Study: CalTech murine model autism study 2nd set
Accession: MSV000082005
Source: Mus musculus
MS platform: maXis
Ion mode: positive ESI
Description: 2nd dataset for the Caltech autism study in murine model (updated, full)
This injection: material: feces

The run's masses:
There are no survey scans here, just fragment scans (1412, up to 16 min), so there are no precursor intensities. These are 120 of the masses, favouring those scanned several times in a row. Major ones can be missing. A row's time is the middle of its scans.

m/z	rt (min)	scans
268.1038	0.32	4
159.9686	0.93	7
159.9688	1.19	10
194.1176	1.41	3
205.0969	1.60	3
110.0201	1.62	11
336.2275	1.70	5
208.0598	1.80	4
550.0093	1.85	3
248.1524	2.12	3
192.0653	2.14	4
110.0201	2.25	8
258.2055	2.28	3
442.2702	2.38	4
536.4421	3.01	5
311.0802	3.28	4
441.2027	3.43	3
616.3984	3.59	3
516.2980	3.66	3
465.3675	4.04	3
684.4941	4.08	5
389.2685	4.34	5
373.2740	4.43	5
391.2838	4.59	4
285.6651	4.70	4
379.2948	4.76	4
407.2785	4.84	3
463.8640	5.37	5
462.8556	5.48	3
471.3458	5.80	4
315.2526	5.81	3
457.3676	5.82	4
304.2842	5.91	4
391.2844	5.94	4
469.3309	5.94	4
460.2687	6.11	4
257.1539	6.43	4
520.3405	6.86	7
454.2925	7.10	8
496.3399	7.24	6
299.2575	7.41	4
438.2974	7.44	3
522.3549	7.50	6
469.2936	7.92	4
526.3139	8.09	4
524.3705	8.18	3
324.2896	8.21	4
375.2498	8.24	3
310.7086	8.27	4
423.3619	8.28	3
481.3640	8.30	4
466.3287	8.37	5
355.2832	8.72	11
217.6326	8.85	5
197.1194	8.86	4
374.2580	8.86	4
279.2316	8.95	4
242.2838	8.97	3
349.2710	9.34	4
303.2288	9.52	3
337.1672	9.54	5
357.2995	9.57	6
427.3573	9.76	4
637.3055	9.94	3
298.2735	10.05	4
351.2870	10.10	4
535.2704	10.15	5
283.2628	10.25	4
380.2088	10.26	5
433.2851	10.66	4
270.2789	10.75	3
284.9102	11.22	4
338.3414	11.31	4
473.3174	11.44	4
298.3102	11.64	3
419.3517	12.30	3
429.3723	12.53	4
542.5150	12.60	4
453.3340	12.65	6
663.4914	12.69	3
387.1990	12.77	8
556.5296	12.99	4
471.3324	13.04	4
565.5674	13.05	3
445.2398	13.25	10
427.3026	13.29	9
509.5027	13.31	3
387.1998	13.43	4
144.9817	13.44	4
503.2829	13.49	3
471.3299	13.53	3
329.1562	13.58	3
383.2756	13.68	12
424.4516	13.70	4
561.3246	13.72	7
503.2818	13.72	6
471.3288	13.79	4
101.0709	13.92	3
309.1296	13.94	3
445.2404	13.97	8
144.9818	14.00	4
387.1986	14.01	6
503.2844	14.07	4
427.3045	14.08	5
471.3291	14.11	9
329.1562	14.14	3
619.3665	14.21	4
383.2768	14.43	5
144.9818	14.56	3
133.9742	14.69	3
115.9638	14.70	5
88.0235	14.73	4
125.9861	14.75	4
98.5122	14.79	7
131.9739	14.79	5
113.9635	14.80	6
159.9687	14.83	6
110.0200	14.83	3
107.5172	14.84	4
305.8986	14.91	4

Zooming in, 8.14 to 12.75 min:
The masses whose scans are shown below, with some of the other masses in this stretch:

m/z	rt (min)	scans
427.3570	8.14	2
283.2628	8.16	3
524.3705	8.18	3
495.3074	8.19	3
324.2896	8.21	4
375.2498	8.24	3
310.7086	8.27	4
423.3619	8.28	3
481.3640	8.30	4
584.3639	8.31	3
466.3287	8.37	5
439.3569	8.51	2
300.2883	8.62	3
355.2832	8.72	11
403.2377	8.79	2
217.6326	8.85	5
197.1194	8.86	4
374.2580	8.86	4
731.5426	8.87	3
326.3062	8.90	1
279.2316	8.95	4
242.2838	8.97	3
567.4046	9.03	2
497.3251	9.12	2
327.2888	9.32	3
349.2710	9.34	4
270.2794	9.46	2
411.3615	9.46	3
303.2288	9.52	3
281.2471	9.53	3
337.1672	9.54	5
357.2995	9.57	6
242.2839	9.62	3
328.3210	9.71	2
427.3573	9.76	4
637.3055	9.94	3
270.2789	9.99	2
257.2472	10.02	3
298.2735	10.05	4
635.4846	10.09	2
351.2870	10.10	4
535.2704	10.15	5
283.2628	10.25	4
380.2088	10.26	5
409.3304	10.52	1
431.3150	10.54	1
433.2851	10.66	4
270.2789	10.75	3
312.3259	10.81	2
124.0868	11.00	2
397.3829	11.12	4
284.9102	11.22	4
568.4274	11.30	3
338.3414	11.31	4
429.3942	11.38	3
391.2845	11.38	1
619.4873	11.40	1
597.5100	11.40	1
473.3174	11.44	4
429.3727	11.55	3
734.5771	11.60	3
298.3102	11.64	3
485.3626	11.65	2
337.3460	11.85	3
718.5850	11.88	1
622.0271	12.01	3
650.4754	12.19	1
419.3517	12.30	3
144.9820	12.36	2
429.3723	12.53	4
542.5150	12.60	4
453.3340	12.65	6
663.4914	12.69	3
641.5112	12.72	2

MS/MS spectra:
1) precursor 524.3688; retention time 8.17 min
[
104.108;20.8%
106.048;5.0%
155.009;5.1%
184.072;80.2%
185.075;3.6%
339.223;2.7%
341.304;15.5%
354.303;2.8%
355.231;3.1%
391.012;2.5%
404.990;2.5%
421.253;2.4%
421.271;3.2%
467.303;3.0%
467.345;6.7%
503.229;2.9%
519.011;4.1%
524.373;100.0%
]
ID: Lipid: LPC 18:0 (C26H54NO7P, [M+H]+).
Peak formulas, by exact mass:
104.108 = C5H14NO+
184.072 = C5H15NO4P+
341.304 = C21H41O3+
524.373 = C26H55NO7P+ (precursor)

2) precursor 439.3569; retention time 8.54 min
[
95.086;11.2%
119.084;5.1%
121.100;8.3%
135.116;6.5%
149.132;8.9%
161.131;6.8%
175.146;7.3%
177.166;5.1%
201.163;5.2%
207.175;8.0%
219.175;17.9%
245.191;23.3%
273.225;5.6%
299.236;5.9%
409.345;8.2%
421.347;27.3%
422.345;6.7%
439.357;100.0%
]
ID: Composition C30H47O2+; not identified further.
Peak formulas, by exact mass:
95.086 = C7H11+
121.100 = C9H13+
135.116 = C10H15+
149.132 = C11H17+
201.163 = C15H21+
207.175 = C14H23O+
219.175 = C15H23O+
245.191 = C17H25O+
299.236 = C21H31O+
409.345 = C29H45O+ (CH2O lost)
421.347 = C30H45O+ (H2O lost)
439.357 = C30H47O2+ (precursor)

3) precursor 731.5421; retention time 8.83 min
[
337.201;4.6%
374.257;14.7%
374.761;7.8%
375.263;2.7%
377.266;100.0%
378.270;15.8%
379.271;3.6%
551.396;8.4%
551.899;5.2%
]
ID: Composition C42H76NaO8+; not identified further.
Peak formulas, by exact mass:
377.266 = C21H38NaO4+

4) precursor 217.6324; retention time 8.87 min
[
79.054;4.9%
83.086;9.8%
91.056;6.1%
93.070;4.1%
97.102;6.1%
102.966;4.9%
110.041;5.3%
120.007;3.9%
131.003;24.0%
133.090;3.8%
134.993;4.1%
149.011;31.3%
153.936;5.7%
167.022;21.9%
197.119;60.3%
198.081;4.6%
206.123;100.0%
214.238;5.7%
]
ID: No confident match or formula.

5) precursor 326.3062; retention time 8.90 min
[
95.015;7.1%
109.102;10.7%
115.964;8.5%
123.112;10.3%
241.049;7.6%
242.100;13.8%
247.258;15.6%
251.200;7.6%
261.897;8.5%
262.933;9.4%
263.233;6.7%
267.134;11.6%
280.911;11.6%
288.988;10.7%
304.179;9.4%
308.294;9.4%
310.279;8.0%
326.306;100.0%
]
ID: Composition C20H40NO2+; not identified further.

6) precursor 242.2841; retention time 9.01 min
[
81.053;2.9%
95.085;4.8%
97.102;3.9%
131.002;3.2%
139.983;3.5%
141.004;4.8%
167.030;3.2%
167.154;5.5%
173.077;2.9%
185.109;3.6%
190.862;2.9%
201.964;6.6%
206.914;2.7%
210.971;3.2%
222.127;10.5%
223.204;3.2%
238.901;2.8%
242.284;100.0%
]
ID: Best ion formula, uncertain: C16H36N+.

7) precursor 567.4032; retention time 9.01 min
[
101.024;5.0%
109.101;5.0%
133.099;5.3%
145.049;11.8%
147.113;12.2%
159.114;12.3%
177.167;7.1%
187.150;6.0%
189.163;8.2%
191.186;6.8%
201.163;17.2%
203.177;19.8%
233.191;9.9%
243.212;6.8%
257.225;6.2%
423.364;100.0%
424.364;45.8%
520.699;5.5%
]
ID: Best ion formula, uncertain: C36H55O5+.
Possible structures for C36H56O6 [M+H-H2O]+ (probability):
CC1=C(O)C(=O)CC(OC2CC(C)(C)CC3C4=CCC5C6(C)CCC(O)C(C)(CO)C6CCC5(C)C4(C)CCC23C)O1, p=14%
none of these, p=86%
Peak formulas, by exact mass:
101.024 = C4H5O3+
109.101 = C8H13+
145.049 = C6H9O4+
187.150 = C14H19+
189.163 = C14H21+
201.163 = C15H21+
233.191 = C16H25O+
243.212 = C18H27+
257.225 = C19H29+
423.364 = C30H47O+

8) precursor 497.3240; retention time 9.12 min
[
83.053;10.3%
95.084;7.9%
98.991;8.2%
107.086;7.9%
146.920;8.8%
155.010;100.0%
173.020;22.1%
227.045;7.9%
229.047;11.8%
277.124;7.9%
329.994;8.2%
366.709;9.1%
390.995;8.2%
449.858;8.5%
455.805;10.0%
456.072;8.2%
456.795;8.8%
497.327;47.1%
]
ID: A weak lead: LPG O-18:1, C24H49O8P, [M+H]+.
Peak formulas, by exact mass:
95.084 = C7H11+
107.086 = C8H11+
155.010 = C3H8O5P+
173.020 = C3H10O6P+
229.047 = C6H14O7P+
497.327 = C24H50O8P+ (precursor)

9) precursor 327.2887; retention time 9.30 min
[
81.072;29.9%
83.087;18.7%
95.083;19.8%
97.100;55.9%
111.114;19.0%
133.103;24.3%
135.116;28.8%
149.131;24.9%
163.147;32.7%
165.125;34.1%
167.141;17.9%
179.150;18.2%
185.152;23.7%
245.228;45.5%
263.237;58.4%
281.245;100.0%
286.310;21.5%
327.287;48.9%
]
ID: By mass alone: 97.100 C7H13+.

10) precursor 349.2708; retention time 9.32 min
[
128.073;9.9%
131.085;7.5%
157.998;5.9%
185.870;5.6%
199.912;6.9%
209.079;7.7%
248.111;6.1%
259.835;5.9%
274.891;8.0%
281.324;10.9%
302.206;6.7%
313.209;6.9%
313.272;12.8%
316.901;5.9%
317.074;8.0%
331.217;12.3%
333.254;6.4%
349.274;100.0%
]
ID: Composition C20H38NaO3+; not identified further. This ion alone may not settle the call.

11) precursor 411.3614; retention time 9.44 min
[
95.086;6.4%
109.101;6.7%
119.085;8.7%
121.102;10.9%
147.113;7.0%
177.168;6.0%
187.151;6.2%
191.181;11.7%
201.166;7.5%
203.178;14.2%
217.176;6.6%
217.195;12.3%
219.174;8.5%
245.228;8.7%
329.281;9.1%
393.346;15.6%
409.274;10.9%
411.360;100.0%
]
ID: Best ion formula, uncertain: C29H47O+.

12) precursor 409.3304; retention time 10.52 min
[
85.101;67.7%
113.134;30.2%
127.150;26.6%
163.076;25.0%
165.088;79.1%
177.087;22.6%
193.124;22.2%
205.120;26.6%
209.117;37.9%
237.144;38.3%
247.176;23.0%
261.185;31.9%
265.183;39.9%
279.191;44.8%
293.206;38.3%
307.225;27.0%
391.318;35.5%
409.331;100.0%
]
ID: Best ion formula, uncertain: C25H45O4+. This scan alone may not settle the call. Much of the strong signal is not assigned to this ion.

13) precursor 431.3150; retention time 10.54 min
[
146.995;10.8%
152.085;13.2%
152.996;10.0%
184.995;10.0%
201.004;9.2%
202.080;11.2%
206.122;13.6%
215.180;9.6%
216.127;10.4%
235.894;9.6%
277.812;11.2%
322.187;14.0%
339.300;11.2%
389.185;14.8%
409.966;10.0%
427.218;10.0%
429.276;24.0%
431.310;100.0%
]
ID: Best ion formula, uncertain: C25H44NaO4+. This ion alone may not settle the call.

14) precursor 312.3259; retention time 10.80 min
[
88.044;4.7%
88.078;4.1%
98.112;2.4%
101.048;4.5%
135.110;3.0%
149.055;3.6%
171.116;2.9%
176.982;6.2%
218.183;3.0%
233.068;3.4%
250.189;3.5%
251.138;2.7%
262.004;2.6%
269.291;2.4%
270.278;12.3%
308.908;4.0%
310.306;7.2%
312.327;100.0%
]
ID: Best ion formula, uncertain: C20H42NO+.

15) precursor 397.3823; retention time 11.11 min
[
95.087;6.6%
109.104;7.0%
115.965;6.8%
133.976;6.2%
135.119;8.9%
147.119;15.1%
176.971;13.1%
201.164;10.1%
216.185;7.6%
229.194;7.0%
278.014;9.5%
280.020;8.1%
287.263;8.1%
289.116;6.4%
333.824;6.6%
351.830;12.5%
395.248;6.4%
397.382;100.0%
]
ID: Composition C29H49+; not identified further. This scan alone may not settle the call.

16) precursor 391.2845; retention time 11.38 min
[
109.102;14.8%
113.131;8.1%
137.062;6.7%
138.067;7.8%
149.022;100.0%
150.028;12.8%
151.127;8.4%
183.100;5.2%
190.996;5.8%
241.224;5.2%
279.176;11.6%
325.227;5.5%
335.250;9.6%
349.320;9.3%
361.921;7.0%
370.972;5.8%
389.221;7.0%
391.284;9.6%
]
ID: C24H39O4+; most likely C24H38O4 as [M+H]+. No structure assigned.

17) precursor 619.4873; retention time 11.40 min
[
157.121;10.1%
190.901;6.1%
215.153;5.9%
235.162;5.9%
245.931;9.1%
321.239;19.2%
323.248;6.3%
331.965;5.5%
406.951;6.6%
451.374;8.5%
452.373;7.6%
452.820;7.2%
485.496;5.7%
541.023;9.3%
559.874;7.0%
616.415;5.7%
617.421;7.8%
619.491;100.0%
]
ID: Best ion formula, uncertain: C36H68NaO6+. This scan alone may not settle the call.

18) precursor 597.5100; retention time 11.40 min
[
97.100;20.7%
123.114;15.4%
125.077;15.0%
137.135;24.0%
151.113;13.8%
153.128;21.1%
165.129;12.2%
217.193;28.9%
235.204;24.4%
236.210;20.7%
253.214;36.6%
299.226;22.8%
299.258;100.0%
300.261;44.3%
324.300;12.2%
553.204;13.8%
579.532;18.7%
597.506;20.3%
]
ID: Best ion formula, uncertain: C36H69O6+. This scan alone may not settle the call.

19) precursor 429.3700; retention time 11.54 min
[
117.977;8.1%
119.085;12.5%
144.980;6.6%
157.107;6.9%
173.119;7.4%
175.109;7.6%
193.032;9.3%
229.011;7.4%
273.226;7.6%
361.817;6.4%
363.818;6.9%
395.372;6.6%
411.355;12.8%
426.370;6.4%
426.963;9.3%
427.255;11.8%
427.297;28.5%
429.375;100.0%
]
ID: Best ion formula, uncertain: C29H49O2+. This scan alone may not settle the call.

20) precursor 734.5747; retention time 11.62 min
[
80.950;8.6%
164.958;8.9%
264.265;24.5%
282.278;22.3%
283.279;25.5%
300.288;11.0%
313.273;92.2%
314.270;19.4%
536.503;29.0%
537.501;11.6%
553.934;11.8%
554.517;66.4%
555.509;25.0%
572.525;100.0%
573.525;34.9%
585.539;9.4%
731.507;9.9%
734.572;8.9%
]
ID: C40H80NO10+; most likely C40H79NO10 as [M+H]+. No structure assigned.
Peak formulas, by exact mass:
282.278 = C18H36NO+
313.273 = C19H37O3+
314.270 = C18H36NO3+
536.503 = C34H66NO3+
537.501 = C38H65O+
554.517 = C34H68NO4+
572.525 = C34H70NO5+
573.525 = C38H69O3+
734.572 = C40H80NO10+ (precursor)

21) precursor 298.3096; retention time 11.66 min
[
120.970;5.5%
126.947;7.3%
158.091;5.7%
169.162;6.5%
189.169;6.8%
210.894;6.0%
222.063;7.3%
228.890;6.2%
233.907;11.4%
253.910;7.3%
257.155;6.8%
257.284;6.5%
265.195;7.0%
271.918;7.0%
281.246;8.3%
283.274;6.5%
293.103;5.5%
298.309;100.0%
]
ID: Best ion formula, uncertain: C19H40NO+. This scan alone may not settle the call.

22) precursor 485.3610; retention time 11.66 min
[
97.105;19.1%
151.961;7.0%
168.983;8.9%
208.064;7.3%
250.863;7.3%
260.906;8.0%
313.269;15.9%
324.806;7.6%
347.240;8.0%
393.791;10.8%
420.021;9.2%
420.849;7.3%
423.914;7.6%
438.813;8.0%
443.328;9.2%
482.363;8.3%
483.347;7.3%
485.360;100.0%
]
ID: Best ion formula, uncertain: C29H50NaO4+. This ion alone may not settle the call.

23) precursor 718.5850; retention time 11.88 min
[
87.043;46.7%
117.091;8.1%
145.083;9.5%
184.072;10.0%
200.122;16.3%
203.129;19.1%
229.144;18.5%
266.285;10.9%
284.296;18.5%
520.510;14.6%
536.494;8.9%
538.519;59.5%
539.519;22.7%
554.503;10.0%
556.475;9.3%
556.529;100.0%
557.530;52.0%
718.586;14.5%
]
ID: C40H80NO9+; most likely C40H79NO9 as [M+H]+. No structure assigned.
Peak formulas, by exact mass:
117.091 = C6H13O2+
203.129 = C10H19O4+
229.144 = C12H21O4+
266.285 = C18H36N+
284.296 = C18H38NO+
520.510 = C34H66NO2+
538.519 = C34H68NO3+
556.529 = C34H70NO4+
557.530 = C38H69O2+
718.586 = C40H80NO9+ (precursor)

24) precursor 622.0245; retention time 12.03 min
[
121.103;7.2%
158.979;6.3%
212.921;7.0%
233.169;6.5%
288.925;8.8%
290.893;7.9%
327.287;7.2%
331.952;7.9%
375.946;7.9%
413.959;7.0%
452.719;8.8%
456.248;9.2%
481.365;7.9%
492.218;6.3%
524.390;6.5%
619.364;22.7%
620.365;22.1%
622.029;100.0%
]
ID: No annotation.

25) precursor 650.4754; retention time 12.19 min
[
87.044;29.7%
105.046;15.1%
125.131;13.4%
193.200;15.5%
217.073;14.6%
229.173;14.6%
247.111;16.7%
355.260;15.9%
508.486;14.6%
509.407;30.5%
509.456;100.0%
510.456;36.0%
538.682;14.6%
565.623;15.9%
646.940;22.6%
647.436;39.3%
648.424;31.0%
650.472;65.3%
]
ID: Fragments are those of a phosphatidylethanolamine. Mass fits PE 29:0, C34H68NO8P, as [M+H]+. Sum composition; the individual chains are not resolved.
Peak formulas, by exact mass:
87.044 = C4H7O2+
355.260 = C17H40O5P+
509.456 = C32H61O4+
650.472 = C34H69NO8P+ (precursor)

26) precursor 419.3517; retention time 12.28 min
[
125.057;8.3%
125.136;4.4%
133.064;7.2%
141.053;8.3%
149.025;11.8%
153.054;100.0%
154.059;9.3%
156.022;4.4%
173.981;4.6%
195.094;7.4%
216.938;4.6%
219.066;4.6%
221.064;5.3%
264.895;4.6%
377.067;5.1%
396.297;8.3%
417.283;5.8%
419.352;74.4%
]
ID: C27H47O3+; most likely C27H46O3 as [M+H]+. No structure assigned. Likely class: Prenol lipids.
Peak formulas, by exact mass:
133.064 = C9H9O+
153.054 = C8H9O3+
419.352 = C27H47O3+ (precursor)

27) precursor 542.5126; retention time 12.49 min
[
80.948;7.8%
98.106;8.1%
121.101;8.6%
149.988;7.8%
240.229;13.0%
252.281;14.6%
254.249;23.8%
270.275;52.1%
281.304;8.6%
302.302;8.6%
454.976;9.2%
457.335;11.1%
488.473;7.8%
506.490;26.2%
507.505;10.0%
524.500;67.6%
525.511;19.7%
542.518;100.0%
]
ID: Best ion formula, uncertain: C33H68NO4+.

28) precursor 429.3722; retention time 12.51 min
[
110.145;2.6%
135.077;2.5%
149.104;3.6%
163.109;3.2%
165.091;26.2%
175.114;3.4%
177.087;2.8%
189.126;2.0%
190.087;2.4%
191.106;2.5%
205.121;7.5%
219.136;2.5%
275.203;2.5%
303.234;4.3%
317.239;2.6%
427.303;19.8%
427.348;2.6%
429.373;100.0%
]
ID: Best ion formula, uncertain: C29H49O2+.

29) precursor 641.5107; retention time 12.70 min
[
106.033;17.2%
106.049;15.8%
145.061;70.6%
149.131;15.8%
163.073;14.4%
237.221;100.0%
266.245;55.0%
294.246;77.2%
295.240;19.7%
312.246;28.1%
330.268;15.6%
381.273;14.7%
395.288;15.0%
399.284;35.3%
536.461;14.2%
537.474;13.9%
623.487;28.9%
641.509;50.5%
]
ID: C36H69N2O7+; most likely C36H68N2O7 as [M+H]+. No structure assigned. Likely class: Carboxylic acids and derivatives.
Possible structures for C36H68N2O7 [M+H]+ (probability):
CC(C)CCCCCCCCCCCC(=O)OC(CCCCCCCCCCC(C)C)CC(=O)NCC(=O)NC(CO)C(=O)O, p=9%
Topostin D (D640), CCCCCCCCCCCCCC(CC(=O)NCC(=O)NC(CO)C(=O)O)OC(=O)CCCCCCCCCCCC(C)C, p=9%
NAGlySer 15:0/16:0, CCCCCCCCCCCCCCC(=O)OC(CCCCCCCC)CCCCCCC(=O)NCC(=O)NC(CO)C(=O)O, p=5%
none of these, p=77%
Peak formulas, by exact mass:
106.049 = C3H8NO3+
145.061 = C5H9N2O3+
163.073 = C5H11N2O4+
237.221 = C16H29O+
295.240 = C17H31N2O2+
312.246 = C22H32O+•
330.268 = C21H34N2O+•
399.284 = C21H39N2O5+
641.509 = C36H69N2O7+ (precursor)

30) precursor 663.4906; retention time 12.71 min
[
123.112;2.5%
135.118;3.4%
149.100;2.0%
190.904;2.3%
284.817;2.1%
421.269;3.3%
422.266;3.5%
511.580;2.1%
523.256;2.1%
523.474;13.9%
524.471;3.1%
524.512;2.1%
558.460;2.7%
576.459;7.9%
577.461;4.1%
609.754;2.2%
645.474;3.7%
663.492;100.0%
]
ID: Comes out with scan 29, and the two masses fit one molecule, C36H68N2O7, as [M+H]+ there and [M+Na]+ here. Tentatively CCCCCCCCCCCCCCCCC(=O)OC(CCCCCC)CCCCCCC(=O)NCC(=O)NC(CO)C(=O)O or a related isomer (C36H68N2O7, [M+Na]+). Likely class: Carboxylic acids and derivatives. This ion alone may not settle the call.
Peak formulas, by exact mass:
135.118 = C10H15+
421.269 = C21H38N2NaO5+
577.461 = C34H61N2O5+
663.492 = C36H68N2NaO7+ (precursor)

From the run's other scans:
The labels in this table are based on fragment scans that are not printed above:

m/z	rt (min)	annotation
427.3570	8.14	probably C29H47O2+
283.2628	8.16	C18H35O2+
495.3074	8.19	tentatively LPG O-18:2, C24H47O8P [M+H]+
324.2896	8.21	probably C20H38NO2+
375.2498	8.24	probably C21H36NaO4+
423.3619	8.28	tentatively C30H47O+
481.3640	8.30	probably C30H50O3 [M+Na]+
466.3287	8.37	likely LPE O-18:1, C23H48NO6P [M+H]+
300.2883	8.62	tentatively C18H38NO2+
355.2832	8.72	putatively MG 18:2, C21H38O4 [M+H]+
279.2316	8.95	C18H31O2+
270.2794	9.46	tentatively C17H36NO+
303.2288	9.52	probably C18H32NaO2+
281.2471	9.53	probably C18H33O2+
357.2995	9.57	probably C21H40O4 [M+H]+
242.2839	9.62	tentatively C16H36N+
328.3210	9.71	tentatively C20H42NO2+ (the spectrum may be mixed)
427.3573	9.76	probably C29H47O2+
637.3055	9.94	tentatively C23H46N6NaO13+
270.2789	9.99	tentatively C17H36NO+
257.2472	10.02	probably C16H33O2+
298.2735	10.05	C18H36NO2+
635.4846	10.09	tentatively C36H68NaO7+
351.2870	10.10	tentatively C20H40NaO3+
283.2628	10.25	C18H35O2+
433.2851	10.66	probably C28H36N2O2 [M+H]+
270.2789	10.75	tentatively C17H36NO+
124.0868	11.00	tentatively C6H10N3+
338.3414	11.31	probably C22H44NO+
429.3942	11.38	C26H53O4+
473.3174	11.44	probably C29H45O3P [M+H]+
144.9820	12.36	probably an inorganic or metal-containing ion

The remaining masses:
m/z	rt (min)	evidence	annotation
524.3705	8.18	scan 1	LPC 18:0, C26H54NO7P [M+H]+
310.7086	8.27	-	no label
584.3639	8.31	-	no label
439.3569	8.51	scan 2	C30H47O2+
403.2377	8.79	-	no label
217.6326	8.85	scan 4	no label
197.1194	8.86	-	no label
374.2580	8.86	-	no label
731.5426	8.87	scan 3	C42H76NaO8+
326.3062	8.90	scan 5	probably C20H40NO2+
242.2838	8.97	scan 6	tentatively C16H36N+
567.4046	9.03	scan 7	tentatively C36H55O5+
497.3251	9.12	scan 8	tentatively LPG O-18:1, C24H49O8P [M+H]+
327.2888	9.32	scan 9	no label
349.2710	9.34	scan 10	probably C20H38NaO3+
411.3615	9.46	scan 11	tentatively C29H47O+
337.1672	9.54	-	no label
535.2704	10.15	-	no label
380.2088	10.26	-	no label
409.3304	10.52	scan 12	tentatively C25H45O4+ (the spectrum may be mixed)
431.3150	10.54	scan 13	tentatively C25H44NaO4+
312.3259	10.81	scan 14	tentatively C20H42NO+
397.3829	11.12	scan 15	probably C29H49+
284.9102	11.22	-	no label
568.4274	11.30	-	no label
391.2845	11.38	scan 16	probably C24H38O4 [M+H]+
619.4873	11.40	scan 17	tentatively C36H68NaO6+
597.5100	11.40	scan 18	tentatively C36H69O6+
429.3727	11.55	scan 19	tentatively C29H49O2+
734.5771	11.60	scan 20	probably C40H79NO10 [M+H]+
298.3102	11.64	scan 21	tentatively C19H40NO+
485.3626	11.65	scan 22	tentatively C29H50NaO4+
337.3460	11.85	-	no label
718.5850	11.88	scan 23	probably C40H79NO9 [M+H]+
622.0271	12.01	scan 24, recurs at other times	no label (perhaps background, or a peak's tail)
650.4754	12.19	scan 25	PE 29:0, C34H68NO8P [M+H]+
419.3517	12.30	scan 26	probably C27H46O3 [M+H]+
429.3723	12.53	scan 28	tentatively C29H49O2+
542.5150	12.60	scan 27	tentatively C33H68NO4+
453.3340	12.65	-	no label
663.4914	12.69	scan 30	tentatively CCCCCCCCCCCCCCCCC(=O)OC(CCCCCC)CCCCCCC(=O)NCC(=O)NC(CO)C(=O)O or an isomer, C36H68N2O7 [M+Na]+
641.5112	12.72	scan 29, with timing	probably [M+H]+ of the molecule that gives 663.4914 (C36H68N2O7)

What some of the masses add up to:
- At 12.69 min, 2 masses probably come from one molecule, tentatively CCCCCCCCCCCCCCCCC(=O)OC(CCCCCC)CCCCCCC(=O)NCC(=O)NC(CO)C(=O)O or an isomer (C36H68N2O7): 663.4914 [M+Na]+ and 641.5112 [M+H]+.